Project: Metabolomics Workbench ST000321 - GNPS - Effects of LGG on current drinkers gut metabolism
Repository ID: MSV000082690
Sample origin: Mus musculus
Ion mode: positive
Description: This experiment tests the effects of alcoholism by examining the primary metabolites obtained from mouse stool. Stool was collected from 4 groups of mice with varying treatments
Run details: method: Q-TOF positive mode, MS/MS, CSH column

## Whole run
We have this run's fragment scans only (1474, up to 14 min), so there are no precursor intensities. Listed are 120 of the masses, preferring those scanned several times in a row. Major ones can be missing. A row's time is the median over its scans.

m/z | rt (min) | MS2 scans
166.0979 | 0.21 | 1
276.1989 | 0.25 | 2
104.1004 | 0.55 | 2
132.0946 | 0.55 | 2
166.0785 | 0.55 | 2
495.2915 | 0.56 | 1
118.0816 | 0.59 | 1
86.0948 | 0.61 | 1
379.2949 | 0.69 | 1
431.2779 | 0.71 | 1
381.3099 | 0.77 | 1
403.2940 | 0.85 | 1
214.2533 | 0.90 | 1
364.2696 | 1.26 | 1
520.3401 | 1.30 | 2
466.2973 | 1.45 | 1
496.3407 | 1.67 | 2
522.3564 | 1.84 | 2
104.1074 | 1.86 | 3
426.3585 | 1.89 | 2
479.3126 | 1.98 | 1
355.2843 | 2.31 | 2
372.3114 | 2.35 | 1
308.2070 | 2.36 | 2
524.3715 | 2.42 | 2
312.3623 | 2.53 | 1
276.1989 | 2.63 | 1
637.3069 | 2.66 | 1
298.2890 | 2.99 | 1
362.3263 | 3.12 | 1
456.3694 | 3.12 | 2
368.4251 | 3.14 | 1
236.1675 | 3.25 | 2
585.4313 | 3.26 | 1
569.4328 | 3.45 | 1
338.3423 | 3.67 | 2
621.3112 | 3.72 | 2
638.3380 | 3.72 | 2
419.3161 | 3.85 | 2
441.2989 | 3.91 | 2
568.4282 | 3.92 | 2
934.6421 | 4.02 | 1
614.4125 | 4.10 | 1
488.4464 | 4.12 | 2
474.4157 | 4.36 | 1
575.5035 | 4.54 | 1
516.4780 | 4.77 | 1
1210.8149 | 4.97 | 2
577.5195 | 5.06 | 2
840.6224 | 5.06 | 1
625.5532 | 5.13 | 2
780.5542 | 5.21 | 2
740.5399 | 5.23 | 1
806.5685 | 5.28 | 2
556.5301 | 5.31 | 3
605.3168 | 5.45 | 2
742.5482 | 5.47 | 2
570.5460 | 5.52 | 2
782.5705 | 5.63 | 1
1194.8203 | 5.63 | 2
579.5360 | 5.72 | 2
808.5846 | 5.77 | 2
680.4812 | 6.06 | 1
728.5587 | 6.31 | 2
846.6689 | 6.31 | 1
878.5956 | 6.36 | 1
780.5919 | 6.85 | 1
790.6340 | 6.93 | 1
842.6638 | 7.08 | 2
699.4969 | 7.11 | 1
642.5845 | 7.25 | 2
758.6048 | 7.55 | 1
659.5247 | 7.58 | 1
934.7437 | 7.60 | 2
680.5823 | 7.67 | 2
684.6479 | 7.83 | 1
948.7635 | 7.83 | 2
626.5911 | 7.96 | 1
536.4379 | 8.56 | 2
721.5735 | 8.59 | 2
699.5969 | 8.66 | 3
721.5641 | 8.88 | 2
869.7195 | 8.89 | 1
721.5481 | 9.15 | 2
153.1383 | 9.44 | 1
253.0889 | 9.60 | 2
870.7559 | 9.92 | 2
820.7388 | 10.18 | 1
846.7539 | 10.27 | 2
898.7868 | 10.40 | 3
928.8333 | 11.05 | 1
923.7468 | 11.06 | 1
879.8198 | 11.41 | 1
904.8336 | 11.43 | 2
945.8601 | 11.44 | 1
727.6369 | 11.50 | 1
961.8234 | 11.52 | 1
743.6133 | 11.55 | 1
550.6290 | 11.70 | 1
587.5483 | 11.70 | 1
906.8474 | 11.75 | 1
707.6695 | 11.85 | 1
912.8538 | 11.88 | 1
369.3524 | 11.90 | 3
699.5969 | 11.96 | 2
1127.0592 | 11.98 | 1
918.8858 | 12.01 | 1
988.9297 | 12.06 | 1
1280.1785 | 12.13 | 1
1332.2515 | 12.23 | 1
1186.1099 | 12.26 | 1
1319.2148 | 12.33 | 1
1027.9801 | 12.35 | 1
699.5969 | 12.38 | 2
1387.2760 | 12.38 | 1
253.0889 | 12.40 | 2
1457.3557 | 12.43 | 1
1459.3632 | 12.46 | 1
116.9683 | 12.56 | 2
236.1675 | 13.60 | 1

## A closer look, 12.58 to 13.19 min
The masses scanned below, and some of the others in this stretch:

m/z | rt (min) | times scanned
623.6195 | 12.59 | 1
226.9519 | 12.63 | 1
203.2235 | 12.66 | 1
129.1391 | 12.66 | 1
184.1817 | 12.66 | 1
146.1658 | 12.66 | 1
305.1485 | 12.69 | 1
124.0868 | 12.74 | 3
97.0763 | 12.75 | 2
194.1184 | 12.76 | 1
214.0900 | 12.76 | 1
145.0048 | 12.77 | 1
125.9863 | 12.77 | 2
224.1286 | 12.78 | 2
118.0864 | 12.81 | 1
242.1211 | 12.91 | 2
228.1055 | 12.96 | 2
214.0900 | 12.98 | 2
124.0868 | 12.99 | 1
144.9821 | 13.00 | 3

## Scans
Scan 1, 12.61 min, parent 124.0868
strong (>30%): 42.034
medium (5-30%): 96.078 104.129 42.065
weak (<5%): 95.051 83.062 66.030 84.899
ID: Tentatively 3,3'-Iminobispropanenitrile, N#CCCNCCC#N (C6H9N3, [M+H]+).
Peak assignments:
42.034 C2H4N+ (C4H6N2 lost)
Candidates for C6H9N3 [M+H]+, with the chance of each:
3,3'-Iminobispropanenitrile, N#CCCNCCC#N (0.64)
2,5-dimethylpyrimidin-4-amine, Cc1ncc(C)c(N)n1 (0.07)
other (0.29)

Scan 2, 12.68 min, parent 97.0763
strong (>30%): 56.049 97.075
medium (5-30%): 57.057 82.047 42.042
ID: Composition C5H9N2+; not identified further.
Peak assignments:
56.049 C3H6N+ (C2H3N lost)
97.075 C5H9N2+ (precursor)

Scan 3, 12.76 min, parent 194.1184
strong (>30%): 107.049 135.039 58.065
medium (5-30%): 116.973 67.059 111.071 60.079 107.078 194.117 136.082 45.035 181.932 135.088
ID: Composition C11H16NO2+; not identified further. This scan alone may not settle the call. Much of the strong signal is not assigned to this ion.

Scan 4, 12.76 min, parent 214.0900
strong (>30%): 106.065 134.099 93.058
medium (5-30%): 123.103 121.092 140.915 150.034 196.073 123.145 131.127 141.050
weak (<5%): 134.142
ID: C10H16NO2S+; most likely C10H15NO2S as [M+H]+. No structure assigned.

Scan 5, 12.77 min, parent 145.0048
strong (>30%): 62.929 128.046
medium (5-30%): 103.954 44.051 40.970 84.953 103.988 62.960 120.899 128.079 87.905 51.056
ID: Reads as inorganic or metal-containing ion.

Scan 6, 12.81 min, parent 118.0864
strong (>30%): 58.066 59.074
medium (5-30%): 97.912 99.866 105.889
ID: Composition C5H12NO2+; not identified further.
Peak assignments:
58.066 C3H8N+ (C2H4O2 lost)

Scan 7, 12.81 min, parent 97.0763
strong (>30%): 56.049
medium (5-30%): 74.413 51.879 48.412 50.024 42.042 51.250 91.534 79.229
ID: Composition C5H9N2+; not identified further.
Peak assignments:
56.049 C3H6N+ (C2H3N lost)

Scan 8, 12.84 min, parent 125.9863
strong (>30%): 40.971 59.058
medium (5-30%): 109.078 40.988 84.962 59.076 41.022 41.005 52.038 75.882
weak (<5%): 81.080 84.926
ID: Reads as inorganic or metal-containing ion. This scan alone may not settle the call.

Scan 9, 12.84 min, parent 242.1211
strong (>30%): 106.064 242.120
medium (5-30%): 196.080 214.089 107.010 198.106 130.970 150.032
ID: Tentative composition C12H20NO2S+. This scan alone may not settle the call.
Peak assignments:
106.064 C7H8N+
214.089 C10H16NO2S+ (C2H4 lost)
242.120 C12H20NO2S+ (precursor)

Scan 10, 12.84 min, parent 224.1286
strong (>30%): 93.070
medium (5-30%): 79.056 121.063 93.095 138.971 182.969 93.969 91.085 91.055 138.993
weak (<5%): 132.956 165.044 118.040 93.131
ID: Composition C12H18NO3+; not identified further.
Peak assignments:
93.070 C7H9+

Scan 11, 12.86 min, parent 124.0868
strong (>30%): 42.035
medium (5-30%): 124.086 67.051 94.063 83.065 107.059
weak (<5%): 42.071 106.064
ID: Tentative composition C6H10N3+.

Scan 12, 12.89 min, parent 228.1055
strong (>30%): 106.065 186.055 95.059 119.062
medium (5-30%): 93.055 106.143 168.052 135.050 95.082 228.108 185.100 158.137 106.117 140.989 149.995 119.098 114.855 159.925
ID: Tentative composition C11H18NO2S+. Much of the strong signal is not assigned to this ion.

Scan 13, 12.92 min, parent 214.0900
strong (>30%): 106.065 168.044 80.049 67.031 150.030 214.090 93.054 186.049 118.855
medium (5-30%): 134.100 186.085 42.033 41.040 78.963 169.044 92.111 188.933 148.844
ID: Tentative composition C10H16NO2S+. Much of the strong signal is not assigned to this ion.

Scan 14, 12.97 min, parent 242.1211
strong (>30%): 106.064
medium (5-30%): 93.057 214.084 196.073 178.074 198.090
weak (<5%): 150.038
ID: C12H20NO2S+; most likely C12H19NO2S as [M+H]+. No structure assigned. Class: Benzene and substituted derivatives. This scan alone may not settle the call.
Peak assignments:
93.057 C6H7N+•
106.064 C7H8N+

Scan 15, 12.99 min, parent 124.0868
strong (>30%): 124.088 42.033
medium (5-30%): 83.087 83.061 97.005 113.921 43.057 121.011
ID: Tentatively 3,3'-Iminobispropanenitrile, N#CCCNCCC#N (C6H9N3, [M+H]+).
Peak assignments:
42.033 C2H4N+ (C4H6N2 lost)
83.061 C4H7N2+ (C2H3N lost)
124.088 C6H10N3+ (precursor)
Candidates for C6H9N3 [M+H]+, with the chance of each:
3,3'-Iminobispropanenitrile, N#CCCNCCC#N (0.62)
2,5-dimethylpyrimidin-4-amine, Cc1ncc(C)c(N)n1 (0.16)
other (0.22)

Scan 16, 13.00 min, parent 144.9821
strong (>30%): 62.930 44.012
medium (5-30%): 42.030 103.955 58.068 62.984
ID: Reads as inorganic or metal-containing ion. This scan alone may not settle the call.

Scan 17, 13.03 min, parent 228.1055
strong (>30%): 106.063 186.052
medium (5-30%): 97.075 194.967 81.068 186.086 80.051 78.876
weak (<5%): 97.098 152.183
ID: Tentative composition C11H18NO2S+. This scan alone may not settle the call. Much of the strong signal is not assigned to this ion.

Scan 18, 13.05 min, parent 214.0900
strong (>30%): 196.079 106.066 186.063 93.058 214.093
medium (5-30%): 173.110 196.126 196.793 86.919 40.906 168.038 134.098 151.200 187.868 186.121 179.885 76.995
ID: C10H16NO2S+; most likely C10H15NO2S as [M+H]+. No structure assigned.

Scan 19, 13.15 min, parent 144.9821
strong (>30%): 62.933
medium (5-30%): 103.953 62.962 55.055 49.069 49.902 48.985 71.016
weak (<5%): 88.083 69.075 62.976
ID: Reads as inorganic or metal-containing ion.

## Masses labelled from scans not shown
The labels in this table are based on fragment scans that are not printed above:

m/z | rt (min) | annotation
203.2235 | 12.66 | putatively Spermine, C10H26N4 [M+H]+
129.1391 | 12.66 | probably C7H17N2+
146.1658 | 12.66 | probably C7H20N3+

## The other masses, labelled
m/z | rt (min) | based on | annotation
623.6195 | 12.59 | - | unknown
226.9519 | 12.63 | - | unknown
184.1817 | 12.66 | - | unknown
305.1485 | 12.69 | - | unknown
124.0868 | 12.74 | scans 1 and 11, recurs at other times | tentatively 3,3'-Iminobispropanenitrile, C6H9N3 [M+H]+ (perhaps background, or a peak's tail)
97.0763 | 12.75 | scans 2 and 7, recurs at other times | C5H9N2+ (perhaps background, or a peak's tail)
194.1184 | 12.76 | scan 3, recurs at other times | probably C11H16NO2+ (the spectrum may be mixed) (perhaps background, or a peak's tail)
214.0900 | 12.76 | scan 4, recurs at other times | probably C10H15NO2S [M+H]+ (perhaps background, or a peak's tail)
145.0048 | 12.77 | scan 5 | probably an inorganic or metal-containing ion
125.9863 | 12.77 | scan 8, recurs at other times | probably an inorganic or metal-containing ion (perhaps background, or a peak's tail)
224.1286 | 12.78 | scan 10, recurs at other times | C12H18NO3+ (perhaps background, or a peak's tail)
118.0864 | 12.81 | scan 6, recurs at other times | C5H12NO2+ (perhaps background, or a peak's tail)
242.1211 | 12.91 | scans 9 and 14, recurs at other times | probably C12H19NO2S [M+H]+ (perhaps background, or a peak's tail)
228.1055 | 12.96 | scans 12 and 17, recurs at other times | tentatively C11H18NO2S+ (the spectrum may be mixed) (perhaps background, or a peak's tail)
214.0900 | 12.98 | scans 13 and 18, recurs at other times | probably C10H15NO2S [M+H]+ (perhaps background, or a peak's tail)
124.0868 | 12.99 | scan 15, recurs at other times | tentatively 3,3'-Iminobispropanenitrile, C6H9N3 [M+H]+ (perhaps background, or a peak's tail)
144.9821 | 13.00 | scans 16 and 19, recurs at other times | probably an inorganic or metal-containing ion (perhaps background, or a peak's tail)